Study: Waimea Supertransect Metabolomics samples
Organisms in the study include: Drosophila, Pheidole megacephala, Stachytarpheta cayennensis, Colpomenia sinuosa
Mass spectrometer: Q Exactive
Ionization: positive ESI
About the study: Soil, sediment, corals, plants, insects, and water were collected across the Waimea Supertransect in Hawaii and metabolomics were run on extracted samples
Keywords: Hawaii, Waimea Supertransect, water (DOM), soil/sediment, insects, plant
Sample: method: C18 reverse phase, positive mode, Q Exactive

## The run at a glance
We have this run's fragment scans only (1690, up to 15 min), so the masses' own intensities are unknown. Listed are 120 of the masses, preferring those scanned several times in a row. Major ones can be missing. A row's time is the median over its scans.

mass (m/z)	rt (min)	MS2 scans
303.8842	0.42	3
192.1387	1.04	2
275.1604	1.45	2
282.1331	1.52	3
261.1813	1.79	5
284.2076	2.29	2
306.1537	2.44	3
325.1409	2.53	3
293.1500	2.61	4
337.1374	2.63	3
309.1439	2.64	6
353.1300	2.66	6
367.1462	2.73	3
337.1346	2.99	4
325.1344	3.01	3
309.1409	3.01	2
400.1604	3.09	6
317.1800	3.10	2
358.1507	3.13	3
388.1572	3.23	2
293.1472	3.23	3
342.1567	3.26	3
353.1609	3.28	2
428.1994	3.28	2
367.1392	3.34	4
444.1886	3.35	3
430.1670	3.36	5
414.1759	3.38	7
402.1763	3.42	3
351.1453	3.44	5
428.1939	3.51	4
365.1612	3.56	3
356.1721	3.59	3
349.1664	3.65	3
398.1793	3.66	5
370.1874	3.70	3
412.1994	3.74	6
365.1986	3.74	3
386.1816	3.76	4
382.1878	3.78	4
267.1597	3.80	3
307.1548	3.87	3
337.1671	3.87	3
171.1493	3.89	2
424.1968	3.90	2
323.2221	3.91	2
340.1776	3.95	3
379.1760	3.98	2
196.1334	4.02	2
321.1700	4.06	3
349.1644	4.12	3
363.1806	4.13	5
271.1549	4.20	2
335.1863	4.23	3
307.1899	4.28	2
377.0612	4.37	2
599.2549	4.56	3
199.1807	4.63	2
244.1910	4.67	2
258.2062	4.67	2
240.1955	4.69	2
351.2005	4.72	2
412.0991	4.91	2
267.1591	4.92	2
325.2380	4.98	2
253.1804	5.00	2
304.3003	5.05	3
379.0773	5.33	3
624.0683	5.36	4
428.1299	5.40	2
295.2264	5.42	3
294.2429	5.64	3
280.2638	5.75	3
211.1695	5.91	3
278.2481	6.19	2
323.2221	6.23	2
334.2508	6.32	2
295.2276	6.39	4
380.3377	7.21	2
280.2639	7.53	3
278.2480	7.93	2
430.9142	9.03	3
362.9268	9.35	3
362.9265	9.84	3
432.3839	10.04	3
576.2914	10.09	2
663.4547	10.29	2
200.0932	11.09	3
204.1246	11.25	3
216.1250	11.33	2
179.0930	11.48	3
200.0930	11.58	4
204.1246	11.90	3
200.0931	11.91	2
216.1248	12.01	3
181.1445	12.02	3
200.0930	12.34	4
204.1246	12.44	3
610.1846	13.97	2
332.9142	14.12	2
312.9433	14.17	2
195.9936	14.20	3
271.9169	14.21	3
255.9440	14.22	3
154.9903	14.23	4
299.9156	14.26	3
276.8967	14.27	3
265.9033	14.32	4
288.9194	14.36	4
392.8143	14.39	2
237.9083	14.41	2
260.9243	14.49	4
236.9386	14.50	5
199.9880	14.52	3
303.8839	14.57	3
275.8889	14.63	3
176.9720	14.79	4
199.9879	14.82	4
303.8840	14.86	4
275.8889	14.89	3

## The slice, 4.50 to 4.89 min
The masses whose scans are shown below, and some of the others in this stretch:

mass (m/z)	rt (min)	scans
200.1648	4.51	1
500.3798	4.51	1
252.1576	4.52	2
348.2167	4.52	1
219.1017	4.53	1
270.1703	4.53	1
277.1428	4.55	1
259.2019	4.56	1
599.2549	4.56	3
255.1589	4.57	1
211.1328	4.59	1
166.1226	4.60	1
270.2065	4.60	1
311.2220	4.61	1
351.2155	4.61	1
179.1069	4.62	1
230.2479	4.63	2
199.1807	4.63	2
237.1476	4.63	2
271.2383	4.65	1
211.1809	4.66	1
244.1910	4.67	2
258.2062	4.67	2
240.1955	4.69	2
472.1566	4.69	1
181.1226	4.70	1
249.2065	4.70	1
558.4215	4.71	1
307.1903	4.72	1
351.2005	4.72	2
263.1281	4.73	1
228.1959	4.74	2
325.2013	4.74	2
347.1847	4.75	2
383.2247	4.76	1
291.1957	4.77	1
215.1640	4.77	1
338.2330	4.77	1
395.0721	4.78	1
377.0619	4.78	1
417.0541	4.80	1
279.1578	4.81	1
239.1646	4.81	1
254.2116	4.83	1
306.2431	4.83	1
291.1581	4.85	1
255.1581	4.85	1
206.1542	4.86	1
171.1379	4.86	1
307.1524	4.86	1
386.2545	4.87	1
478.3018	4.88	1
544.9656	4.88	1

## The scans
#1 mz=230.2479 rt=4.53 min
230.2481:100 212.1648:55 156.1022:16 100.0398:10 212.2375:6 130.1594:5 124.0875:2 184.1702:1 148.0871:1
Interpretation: Tentative composition C14H32NO+.

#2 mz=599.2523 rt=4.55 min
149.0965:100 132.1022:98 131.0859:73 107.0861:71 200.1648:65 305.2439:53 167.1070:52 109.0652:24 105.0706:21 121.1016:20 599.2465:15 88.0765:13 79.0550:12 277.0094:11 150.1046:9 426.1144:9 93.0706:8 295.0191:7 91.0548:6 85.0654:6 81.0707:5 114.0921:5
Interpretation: Fragments with one fitting formula: 131.0859 C10H11+, 121.1016 C9H13+, 109.0652 C7H9O+, 107.0861 C8H11+, 105.0706 C8H9+, 93.0706 C7H9+, 91.0548 C7H7+, 88.0765 C4H10NO+, 85.0654 C5H9O+, 79.0550 C6H7+.

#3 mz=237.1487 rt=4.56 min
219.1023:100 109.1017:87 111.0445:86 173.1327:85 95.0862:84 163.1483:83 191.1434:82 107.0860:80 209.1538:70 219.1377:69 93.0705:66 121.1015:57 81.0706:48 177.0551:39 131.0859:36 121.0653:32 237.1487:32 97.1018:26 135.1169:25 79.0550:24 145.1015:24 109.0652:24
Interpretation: Ion formula C14H21O3+; adduct and structure open.
Annotated peaks:
237.1487: C14H21O3+ precursor
209.1538: C13H21O2+ loss of CO
191.1434: C13H19O+ loss of CH2O2
173.1327: C13H17+ loss of CH2O2 + H2O
163.1483: C12H19+ loss of C2H2O3
145.1015: C11H13+ loss of C3H8O3
135.1169: C10H15+
131.0859: C10H11+
121.1015: C9H13+
121.0653: C8H9O+
111.0445: C6H7O2+
109.1017: C8H13+
109.0652: C7H9O+
107.0860: C8H11+
97.1018: C7H13+
95.0862: C7H11+
93.0705: C7H9+
81.0706: C6H9+
79.0550: C6H7+

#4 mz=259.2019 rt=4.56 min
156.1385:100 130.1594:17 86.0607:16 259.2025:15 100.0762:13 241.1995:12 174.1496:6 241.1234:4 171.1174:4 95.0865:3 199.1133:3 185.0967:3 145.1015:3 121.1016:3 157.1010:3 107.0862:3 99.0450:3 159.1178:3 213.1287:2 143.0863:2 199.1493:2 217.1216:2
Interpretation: Likely formula C13H26N2O3 ([M+H]+, ion C13H27N2O3+).
Annotated peaks:
259.2025: C13H27N2O3+ precursor
174.1496: C9H20NO2+ loss of C4H7NO
156.1385: C9H18NO+
130.1594: C8H20N+
100.0762: C5H10NO+
86.0607: C4H8NO+

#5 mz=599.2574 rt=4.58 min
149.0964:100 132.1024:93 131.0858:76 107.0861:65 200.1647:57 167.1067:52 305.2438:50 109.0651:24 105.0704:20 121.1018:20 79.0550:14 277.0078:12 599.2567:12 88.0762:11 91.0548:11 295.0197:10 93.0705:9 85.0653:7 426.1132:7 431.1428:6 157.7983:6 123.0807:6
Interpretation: Fragments with one fitting formula: 132.1024 C6H14NO2+, 131.0858 C10H11+, 121.1018 C9H13+, 109.0651 C7H9O+, 107.0861 C8H11+, 105.0704 C8H9+, 93.0705 C7H9+, 91.0548 C7H7+, 88.0762 C4H10NO+, 85.0653 C5H9O+, 79.0550 C6H7+. Candidate ion formulas, none certain: C35H39N2O5S+ 0.11.

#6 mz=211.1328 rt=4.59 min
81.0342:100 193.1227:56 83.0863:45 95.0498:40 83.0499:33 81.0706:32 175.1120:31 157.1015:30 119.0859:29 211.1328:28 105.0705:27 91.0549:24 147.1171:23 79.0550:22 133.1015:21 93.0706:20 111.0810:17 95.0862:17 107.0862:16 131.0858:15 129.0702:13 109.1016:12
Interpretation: Level 3: related to the [M+H-H2O]+ ion of Brassylic acid, O=C(O)CCCCCCCCCCCC(=O)O, with -CH4 (-16.0313 Da). 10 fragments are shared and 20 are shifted. Ion formula C12H19O3+. The formula is firmer than the structure.
Annotated peaks:
211.1328: C12H19O3+ precursor
193.1227: C12H17O2+ loss of H2O
175.1120: C12H15O+ loss of 2 H2O
157.1015: C12H13+ loss of 3 H2O
147.1171: C11H15+ loss of CH2O2 + H2O
133.1015: C10H13+ loss of C2H6O3
131.0858: C10H11+
129.0702: C10H9+
119.0859: C9H11+ loss of C3H8O3
111.0810: C7H11O+
109.1016: C8H13+
107.0862: C8H11+
105.0705: C8H9+
95.0862: C7H11+
95.0498: C6H7O+
93.0706: C7H9+
91.0549: C7H7+
83.0863: C6H11+
83.0499: C5H7O+
81.0706: C6H9+
81.0342: C5H5O+
79.0550: C6H7+

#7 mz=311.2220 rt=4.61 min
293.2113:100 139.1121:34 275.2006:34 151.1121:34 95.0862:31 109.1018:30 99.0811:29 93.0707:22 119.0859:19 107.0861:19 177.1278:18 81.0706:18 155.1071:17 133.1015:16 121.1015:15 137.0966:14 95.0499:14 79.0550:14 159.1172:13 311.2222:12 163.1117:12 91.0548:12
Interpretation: Ion formula C18H31O4+; adduct and structure open.
Annotated peaks:
311.2222: C18H31O4+ precursor
293.2113: C18H29O3+ loss of H2O
275.2006: C18H27O2+ loss of 2 H2O
177.1278: C12H17O+
163.1117: C11H15O+
159.1172: C12H15+
155.1071: C9H15O2+
151.1121: C10H15O+
139.1121: C9H15O+
137.0966: C9H13O+
133.1015: C10H13+
121.1015: C9H13+
119.0859: C9H11+
109.1018: C8H13+
107.0861: C8H11+
99.0811: C6H11O+
95.0862: C7H11+
95.0499: C6H7O+
93.0707: C7H9+
91.0548: C7H7+
81.0706: C6H9+
79.0550: C6H7+

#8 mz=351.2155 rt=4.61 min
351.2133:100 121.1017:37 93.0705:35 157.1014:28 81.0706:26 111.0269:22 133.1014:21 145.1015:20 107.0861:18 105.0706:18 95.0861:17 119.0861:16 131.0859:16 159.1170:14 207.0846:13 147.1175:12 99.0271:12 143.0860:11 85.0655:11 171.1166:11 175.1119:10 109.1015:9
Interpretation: [M+H]+ of C20H30O5. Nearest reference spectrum 4-acetyloxy-8-(3-oxo-2-pent-2-enylcyclopenten-1-yl)octanoic acid, CCC=CCC1=C(CCCCC(CCC(=O)O)OC(C)=O)CCC1=O; the fit is partial, so an isomer is as likely. Ambiguous: CC1C2=CC(=O)OC2(O)CC2C1C(O)CC1C(C)(CO)CCCC21C fits too.
Annotated peaks:
175.1119: C12H15O+
171.1166: C13H15+
159.1170: C12H15+
157.1014: C12H13+
147.1175: C11H15+
145.1015: C11H13+
143.0860: C11H11+
133.1014: C10H13+
131.0859: C10H11+
121.1017: C9H13+
119.0861: C9H11+
107.0861: C8H11+
105.0706: C8H9+
95.0861: C7H11+
93.0705: C7H9+
81.0706: C6H9+

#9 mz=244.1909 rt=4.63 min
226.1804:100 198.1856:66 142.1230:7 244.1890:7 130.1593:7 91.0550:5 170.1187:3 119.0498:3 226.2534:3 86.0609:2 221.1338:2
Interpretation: [M+H]+ of C13H25NO3; best candidate, uncertain: 5-(dibutylamino)-5-oxopentanoic acid, CCCCN(CCCC)C(=O)CCCC(=O)O.
Chance of each structure for C13H25NO3 [M+H]+:
5-(dibutylamino)-5-oxopentanoic acid, CCCCN(CCCC)C(=O)CCCC(=O)O: 52%
5-[bis(2-methylpropyl)amino]-5-oxopentanoic acid, CC(C)CN(CC(C)C)C(=O)CCCC(=O)O: 5%
none of these: 43%
Annotated peaks:
244.1890: C13H26NO3+ precursor
226.1804: C13H24NO2+ loss of H2O
198.1856: C12H24NO+ loss of CH2O2
142.1230: C8H16NO+
130.1593: C8H20N+
91.0550: C7H7+

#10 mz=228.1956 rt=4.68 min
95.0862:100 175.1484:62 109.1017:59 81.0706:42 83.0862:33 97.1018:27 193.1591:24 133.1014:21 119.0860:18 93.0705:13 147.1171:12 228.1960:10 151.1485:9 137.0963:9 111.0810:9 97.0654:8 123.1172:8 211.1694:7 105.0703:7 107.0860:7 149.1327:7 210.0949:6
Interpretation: Ion formula C13H26NO2+; adduct and structure open. Class: Fatty Acyls.
Annotated peaks:
228.1960: C13H26NO2+ precursor
211.1694: C13H23O2+ loss of NH3
193.1591: C13H21O+ loss of H2O + NH3
175.1484: C13H19+ loss of 2 H2O + NH3
151.1485: C11H19+ loss of C2H7NO2
149.1327: C11H17+
147.1171: C11H15+
133.1014: C10H13+
123.1172: C9H15+
119.0860: C9H11+
111.0810: C7H11O+
109.1017: C8H13+
107.0860: C8H11+
105.0703: C8H9+
97.1018: C7H13+
97.0654: C6H9O+
95.0862: C7H11+
93.0705: C7H9+
83.0862: C6H11+
81.0706: C6H9+

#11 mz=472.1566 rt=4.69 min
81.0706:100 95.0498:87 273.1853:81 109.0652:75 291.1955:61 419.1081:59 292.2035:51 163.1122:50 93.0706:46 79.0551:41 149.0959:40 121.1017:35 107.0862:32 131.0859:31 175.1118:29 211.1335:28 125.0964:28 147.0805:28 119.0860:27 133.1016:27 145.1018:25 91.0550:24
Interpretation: Candidate ion formulas, none certain: C19H26N3O11+ 0.70. If right, neutral C19H25N3O11, [M+H]+. Under C19H26N3O11+: assigned ions: 273.1853 C18H25O2+, 211.1335 C12H19O3+, 175.1118 C12H15O+, 163.1122 C11H15O+, 149.0959 C10H13O+, 147.0805 C10H11O+, 145.1018 C11H13+, 133.1016 C10H13+, 131.0859 C10H11+, 125.0964 C8H13O+, 121.1017 C9H13+, 119.0860 C9H11+, 109.0652 C7H9O+, 107.0862 C8H11+, 95.0498 C6H7O+, 93.0706 C7H9+, 91.0550 C7H7+, 81.0706 C6H9+, 79.0551 C6H7+.

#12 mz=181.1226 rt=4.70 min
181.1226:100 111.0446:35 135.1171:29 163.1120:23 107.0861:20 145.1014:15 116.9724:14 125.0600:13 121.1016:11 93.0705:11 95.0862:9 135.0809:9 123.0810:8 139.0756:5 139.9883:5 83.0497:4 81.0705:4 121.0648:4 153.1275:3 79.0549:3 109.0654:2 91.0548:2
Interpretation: Likely formula C11H16O2 ([M+H]+, ion C11H17O2+).
Annotated peaks:
181.1226: C11H17O2+ precursor
163.1120: C11H15O+ loss of H2O
153.1275: C10H17O+ loss of CO
145.1014: C11H13+ loss of 2 H2O
139.0756: C8H11O2+ loss of C3H6
135.1171: C10H15+ loss of CH2O2
135.0809: C9H11O+ loss of C2H6O
125.0600: C7H9O2+ loss of C4H8
123.0810: C8H11O+ loss of C3H6O
121.1016: C9H13+ loss of C2H4O2
121.0648: C8H9O+ loss of C3H8O
111.0446: C6H7O2+ loss of C5H10
109.0654: C7H9O+ loss of C4H8O
107.0861: C8H11+ loss of C3H6O2
95.0862: C7H11+ loss of C4H6O2
93.0705: C7H9+ loss of C4H8O2
91.0548: C7H7+ loss of C4H10O2
83.0497: C5H7O+ loss of C6H10O
81.0705: C6H9+
79.0549: C6H7+

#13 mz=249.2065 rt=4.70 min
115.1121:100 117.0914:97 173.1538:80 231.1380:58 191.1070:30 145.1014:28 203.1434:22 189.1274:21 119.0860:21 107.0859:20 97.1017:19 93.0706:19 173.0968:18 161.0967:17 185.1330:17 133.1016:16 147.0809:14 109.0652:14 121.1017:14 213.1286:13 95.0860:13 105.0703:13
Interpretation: Likely formula C13H28O4 ([M+H]+, ion C13H29O4+).
Annotated peaks:
173.1538: C10H21O2+ loss of C3H8O2
133.1016: C10H13+
121.1017: C9H13+
119.0860: C9H11+
117.0914: C6H13O2+
115.1121: C7H15O+
109.0652: C7H9O+
107.0859: C8H11+
105.0703: C8H9+
97.1017: C7H13+
95.0860: C7H11+
93.0706: C7H9+

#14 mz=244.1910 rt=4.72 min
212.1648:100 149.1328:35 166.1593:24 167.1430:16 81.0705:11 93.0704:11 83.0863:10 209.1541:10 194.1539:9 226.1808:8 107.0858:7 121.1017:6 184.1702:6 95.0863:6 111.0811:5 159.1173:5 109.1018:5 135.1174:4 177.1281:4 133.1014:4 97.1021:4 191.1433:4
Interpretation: Ion formula C13H26NO3+; adduct and structure open.
Annotated peaks:
226.1808: C13H24NO2+ loss of H2O
212.1648: C12H22NO2+ loss of CH4O
209.1541: C13H21O2+ loss of H2O + NH3
194.1539: C12H20NO+
184.1702: C11H22NO+ loss of C2H4O2
177.1281: C12H17O+
167.1430: C11H19O+ loss of C2H7NO2
166.1593: C11H20N+ loss of C2H6O3
159.1173: C12H15+
149.1328: C11H17+
135.1174: C10H15+
133.1014: C10H13+
121.1017: C9H13+
111.0811: C7H11O+
109.1018: C8H13+
107.0858: C8H11+
95.0863: C7H11+
93.0704: C7H9+
83.0863: C6H11+
81.0705: C6H9+

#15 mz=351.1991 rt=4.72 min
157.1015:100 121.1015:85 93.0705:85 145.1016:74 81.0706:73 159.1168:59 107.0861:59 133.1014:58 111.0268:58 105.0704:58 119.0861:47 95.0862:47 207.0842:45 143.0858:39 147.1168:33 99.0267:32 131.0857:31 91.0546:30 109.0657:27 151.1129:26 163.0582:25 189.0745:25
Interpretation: Level 4: C20H31O3S+.
Annotated peaks:
207.0842: C12H15OS+
189.0745: C12H13S+
163.0582: C10H11S+
159.1168: C12H15+
157.1015: C12H13+
151.1129: C10H15O+
147.1168: C11H15+
145.1016: C11H13+
143.0858: C11H11+
133.1014: C10H13+
131.0857: C10H11+
121.1015: C9H13+
119.0861: C9H11+
111.0268: C6H7S+
109.0657: C7H9O+
107.0861: C8H11+
105.0704: C8H9+
99.0267: C5H7S+
95.0862: C7H11+
93.0705: C7H9+
91.0546: C7H7+
81.0706: C6H9+

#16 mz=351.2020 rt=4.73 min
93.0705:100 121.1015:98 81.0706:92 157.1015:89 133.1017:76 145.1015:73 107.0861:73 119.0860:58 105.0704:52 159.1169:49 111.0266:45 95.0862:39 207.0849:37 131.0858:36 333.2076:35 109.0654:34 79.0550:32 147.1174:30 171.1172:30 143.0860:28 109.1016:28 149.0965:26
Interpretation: Candidate ion formulas, none certain: C16H31O8+ 0.76. If right, neutral C16H30O8, [M+H]+. Under C16H31O8+: assigned ions: 171.1172 C13H15+, 159.1169 C12H15+, 157.1015 C12H13+, 149.0965 C10H13O+, 147.1174 C11H15+, 145.1015 C11H13+, 143.0860 C11H11+, 133.1017 C10H13+, 131.0858 C10H11+, 121.1015 C9H13+, 119.0860 C9H11+, 109.1016 C8H13+, 109.0654 C7H9O+, 107.0861 C8H11+, 105.0704 C8H9+, 95.0862 C7H11+, 93.0705 C7H9+, 81.0706 C6H9+, 79.0550 C6H7+.

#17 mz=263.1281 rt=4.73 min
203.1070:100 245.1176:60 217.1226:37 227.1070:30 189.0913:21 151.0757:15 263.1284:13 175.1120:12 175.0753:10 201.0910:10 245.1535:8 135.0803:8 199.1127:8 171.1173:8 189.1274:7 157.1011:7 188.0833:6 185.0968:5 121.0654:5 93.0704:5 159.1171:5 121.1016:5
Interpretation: Ion formula C15H19O4+; adduct and structure open.
Annotated peaks:
263.1284: C15H19O4+ precursor
245.1176: C15H17O3+ loss of H2O
227.1070: C15H15O2+ loss of 2 H2O
217.1226: C14H17O2+ loss of CH2O2
203.1070: C13H15O2+ loss of C2H4O2
201.0910: C13H13O2+ loss of C2H6O2
199.1127: C14H15O+ loss of CH2O2 + H2O
189.1274: C13H17O+ loss of C2H2O3
189.0913: C12H13O2+ loss of C3H6O2
185.0968: C13H13O+ loss of C2H6O3
175.1120: C12H15O+ loss of C3H4O3
175.0753: C11H11O2+ loss of C4H8O2
171.1173: C13H15+ loss of C2H4O4
159.1171: C12H15+
157.1011: C12H13+
151.0757: C9H11O2+
135.0803: C9H11O+
121.1016: C9H13+
121.0654: C8H9O+
93.0704: C7H9+

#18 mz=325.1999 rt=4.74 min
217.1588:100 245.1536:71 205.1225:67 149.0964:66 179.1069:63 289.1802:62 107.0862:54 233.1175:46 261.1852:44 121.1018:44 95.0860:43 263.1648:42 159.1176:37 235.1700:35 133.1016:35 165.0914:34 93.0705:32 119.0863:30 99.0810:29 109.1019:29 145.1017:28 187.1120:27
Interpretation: Ion formula C18H29O5+; adduct and structure open.
Annotated peaks:
289.1802: C18H25O3+ loss of 2 H2O
263.1648: C16H23O3+ loss of C2H6O2
261.1852: C17H25O2+ loss of CH2O2 + H2O
245.1536: C16H21O2+
235.1700: C15H23O2+ loss of C3H6O3
217.1588: C15H21O+
205.1225: C13H17O2+
179.1069: C11H15O2+
165.0914: C10H13O2+
159.1176: C12H15+
149.0964: C10H13O+
145.1017: C11H13+
133.1016: C10H13+
121.1018: C9H13+
119.0863: C9H11+
109.1019: C8H13+
107.0862: C8H11+
99.0810: C6H11O+
95.0860: C7H11+
93.0705: C7H9+

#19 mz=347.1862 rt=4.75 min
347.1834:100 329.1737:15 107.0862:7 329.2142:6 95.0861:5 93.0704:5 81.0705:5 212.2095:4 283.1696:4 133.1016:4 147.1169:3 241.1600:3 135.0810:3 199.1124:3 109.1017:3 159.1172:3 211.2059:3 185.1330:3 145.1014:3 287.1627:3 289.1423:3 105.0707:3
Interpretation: Losses from the precursor: C6H10O5 to 185.1330. Fragments with one fitting formula: 159.1172 C12H15+, 147.1169 C11H15+, 145.1014 C11H13+, 135.0810 C9H11O+, 133.1016 C10H13+, 109.1017 C8H13+, 107.0862 C8H11+, 105.0707 C8H9+, 95.0861 C7H11+, 93.0704 C7H9+, 81.0705 C6H9+.

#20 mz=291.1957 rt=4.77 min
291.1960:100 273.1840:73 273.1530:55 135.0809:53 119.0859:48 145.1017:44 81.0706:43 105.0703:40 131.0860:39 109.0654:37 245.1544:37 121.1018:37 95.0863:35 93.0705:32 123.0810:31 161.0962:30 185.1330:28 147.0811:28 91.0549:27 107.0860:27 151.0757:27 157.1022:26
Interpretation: Ion formula C18H27O3+; adduct and structure open.
Annotated peaks:
291.1960: C18H27O3+ precursor
245.1544: C16H21O2+ loss of C2H6O
185.1330: C14H17+
161.0962: C11H13O+
157.1022: C12H13+
151.0757: C9H11O2+
147.0811: C10H11O+
145.1017: C11H13+
135.0809: C9H11O+
131.0860: C10H11+
123.0810: C8H11O+
121.1018: C9H13+
119.0859: C9H11+
109.0654: C7H9O+
107.0860: C8H11+
105.0703: C8H9+
95.0863: C7H11+
93.0705: C7H9+
91.0549: C7H7+
81.0706: C6H9+

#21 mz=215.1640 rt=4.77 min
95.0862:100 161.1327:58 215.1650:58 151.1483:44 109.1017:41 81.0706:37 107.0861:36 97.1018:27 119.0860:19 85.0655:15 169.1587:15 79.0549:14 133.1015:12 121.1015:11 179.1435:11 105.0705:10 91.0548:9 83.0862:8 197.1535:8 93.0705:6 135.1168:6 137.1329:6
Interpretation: Likely formula C12H22O3 ([M+H]+, ion C12H23O3+).
Annotated peaks:
215.1650: C12H23O3+ precursor
197.1535: C12H21O2+ loss of H2O
179.1435: C12H19O+ loss of 2 H2O
169.1587: C11H21O+ loss of CH2O2
161.1327: C12H17+ loss of 3 H2O
151.1483: C11H19+ loss of CH2O2 + H2O
137.1329: C10H17+ loss of C2H6O3
135.1168: C10H15+
133.1015: C10H13+
121.1015: C9H13+
119.0860: C9H11+
109.1017: C8H13+
107.0861: C8H11+
105.0705: C8H9+
97.1018: C7H13+
95.0862: C7H11+
93.0705: C7H9+
91.0548: C7H7+
85.0655: C5H9O+
83.0862: C6H11+
81.0706: C6H9+
79.0549: C6H7+

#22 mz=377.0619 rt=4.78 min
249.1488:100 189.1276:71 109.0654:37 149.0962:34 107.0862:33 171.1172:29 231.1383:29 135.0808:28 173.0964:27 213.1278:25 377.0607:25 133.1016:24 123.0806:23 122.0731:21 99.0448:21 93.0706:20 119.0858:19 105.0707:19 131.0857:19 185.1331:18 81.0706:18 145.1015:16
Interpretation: Fragments with one fitting formula: 171.1172 C13H15+, 145.1015 C11H13+, 133.1016 C10H13+, 131.0857 C10H11+, 119.0858 C9H11+, 109.0654 C7H9O+, 107.0862 C8H11+, 105.0707 C8H9+, 99.0448 C5H7O2+, 93.0706 C7H9+, 81.0706 C6H9+.

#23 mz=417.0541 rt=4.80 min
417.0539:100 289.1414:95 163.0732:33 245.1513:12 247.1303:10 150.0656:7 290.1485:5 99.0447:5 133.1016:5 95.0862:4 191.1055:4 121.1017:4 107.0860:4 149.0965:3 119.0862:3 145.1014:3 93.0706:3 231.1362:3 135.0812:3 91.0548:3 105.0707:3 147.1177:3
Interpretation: Fragments with one fitting formula: 133.1016 C10H13+, 99.0447 C5H7O2+.

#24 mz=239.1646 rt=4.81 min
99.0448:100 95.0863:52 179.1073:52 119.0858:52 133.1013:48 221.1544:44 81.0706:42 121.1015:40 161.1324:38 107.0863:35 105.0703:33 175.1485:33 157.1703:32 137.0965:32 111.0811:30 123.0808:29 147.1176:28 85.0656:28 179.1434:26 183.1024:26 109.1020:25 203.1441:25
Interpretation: Ion formula C14H23O3+; adduct and structure open.
Annotated peaks:
221.1544: C14H21O2+ loss of H2O
203.1441: C14H19O+ loss of 2 H2O
183.1024: C10H15O3+ loss of C4H8
179.1434: C12H19O+ loss of C2H4O2
179.1073: C11H15O2+ loss of C3H8O
175.1485: C13H19+ loss of CH2O2 + H2O
161.1324: C12H17+ loss of C2H6O3
147.1176: C11H15+ loss of C3H8O3
137.0965: C9H13O+
133.1013: C10H13+
123.0808: C8H11O+
121.1015: C9H13+
119.0858: C9H11+
111.0811: C7H11O+
109.1020: C8H13+
107.0863: C8H11+
105.0703: C8H9+
99.0448: C5H7O2+
95.0863: C7H11+
85.0656: C5H9O+
81.0706: C6H9+

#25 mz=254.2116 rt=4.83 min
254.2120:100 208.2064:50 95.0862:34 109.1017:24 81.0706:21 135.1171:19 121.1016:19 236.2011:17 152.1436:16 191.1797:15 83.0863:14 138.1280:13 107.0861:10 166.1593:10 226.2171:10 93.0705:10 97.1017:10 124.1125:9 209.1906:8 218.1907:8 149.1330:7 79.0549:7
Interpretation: Ion formula C15H28NO2+; adduct and structure open.
Annotated peaks:
254.2120: C15H28NO2+ precursor
236.2011: C15H26NO+ loss of H2O
226.2171: C14H28NO+ loss of CO
218.1907: C15H24N+ loss of 2 H2O
209.1906: C14H25O+ loss of CH3NO
208.2064: C14H26N+ loss of CH2O2
191.1797: C14H23+ loss of CH5NO2
166.1593: C11H20N+ loss of C4H8O2
152.1436: C10H18N+
149.1330: C11H17+
138.1280: C9H16N+
135.1171: C10H15+
124.1125: C8H14N+
121.1016: C9H13+
109.1017: C8H13+
107.0861: C8H11+
97.1017: C7H13+
95.0862: C7H11+
93.0705: C7H9+
83.0863: C6H11+
81.0706: C6H9+
79.0549: C6H7+

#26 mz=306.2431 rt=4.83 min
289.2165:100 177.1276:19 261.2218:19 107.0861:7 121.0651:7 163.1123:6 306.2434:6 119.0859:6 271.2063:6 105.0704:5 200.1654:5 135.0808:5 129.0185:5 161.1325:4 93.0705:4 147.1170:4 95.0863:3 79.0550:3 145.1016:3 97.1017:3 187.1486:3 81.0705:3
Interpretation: Ion formula C19H32NO2+; adduct and structure open.
Annotated peaks:
306.2434: C19H32NO2+ precursor
289.2165: C19H29O2+ loss of NH3
271.2063: C19H27O+ loss of H2O + NH3
261.2218: C18H29O+ loss of CH3NO
200.1654: C11H22NO2+
177.1276: C12H17O+
163.1123: C11H15O+
161.1325: C12H17+
135.0808: C9H11O+
121.0651: C8H9O+
119.0859: C9H11+
107.0861: C8H11+
105.0704: C8H9+

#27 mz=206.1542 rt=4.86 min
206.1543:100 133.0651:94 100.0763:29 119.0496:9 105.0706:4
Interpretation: Likely formula C13H19NO ([M+H]+, ion C13H20NO+).
Annotated peaks:
206.1543: C13H20NO+ precursor
133.0651: C9H9O+ loss of C4H11N
119.0496: C8H7O+ loss of C5H13N
105.0706: C8H9+
100.0763: C5H10NO+

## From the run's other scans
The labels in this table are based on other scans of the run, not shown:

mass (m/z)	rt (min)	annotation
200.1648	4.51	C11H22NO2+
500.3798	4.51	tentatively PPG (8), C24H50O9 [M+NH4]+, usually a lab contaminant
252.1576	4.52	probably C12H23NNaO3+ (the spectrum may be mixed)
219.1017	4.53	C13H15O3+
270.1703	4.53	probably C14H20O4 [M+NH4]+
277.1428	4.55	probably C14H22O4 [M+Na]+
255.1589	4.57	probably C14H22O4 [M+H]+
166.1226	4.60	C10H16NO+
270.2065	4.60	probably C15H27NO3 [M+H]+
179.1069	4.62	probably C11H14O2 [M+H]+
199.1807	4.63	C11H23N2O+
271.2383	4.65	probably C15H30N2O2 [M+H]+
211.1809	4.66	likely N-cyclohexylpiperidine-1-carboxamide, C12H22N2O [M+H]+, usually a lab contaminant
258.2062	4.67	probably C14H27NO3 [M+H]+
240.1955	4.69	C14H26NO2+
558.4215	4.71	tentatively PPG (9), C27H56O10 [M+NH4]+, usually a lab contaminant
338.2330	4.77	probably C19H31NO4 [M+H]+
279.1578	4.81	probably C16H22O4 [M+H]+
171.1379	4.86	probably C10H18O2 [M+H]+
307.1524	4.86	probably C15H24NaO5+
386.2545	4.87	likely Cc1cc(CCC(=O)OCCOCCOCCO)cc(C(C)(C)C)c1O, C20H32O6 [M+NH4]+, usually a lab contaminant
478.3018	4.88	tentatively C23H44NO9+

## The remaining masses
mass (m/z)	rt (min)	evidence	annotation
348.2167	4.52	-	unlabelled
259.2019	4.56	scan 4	probably C13H26N2O3 [M+H]+
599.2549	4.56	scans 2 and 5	unlabelled
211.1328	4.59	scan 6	C12H19O3+
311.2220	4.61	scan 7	C18H31O4+
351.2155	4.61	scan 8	tentatively 4-acetyloxy-8-(3-oxo-2-pent-2-enylcyclopenten-1-yl)octanoic acid or an isomer, C20H30O5 [M+H]+
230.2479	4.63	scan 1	tentatively C14H32NO+
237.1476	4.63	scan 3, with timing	probably [M+H-H2O]+ of the molecule that gives 255.1589 (C14H22O4)
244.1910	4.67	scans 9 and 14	tentatively 5-(dibutylamino)-5-oxopentanoic acid, C13H25NO3 [M+H]+
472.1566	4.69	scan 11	unlabelled
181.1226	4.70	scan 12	probably C11H16O2 [M+H]+
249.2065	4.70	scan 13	probably C13H28O4 [M+H]+
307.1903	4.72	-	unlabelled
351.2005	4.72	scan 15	C20H31O3S+
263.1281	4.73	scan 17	C15H19O4+
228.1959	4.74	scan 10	C13H26NO2+
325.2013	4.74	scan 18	C18H29O5+
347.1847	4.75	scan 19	unlabelled
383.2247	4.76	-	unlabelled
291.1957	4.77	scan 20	C18H27O3+
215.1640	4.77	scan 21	probably C12H22O3 [M+H]+
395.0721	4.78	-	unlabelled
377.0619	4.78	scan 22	unlabelled
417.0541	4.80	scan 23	unlabelled
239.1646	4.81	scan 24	C14H23O3+
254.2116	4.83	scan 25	C15H28NO2+
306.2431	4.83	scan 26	C19H32NO2+
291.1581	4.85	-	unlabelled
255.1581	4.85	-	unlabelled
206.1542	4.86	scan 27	probably C13H19NO [M+H]+
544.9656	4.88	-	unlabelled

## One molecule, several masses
- At 4.57 min, 2 masses probably come from one molecule, C14H22O4: 255.1589 [M+H]+ and 237.1476 [M+H-H2O]+.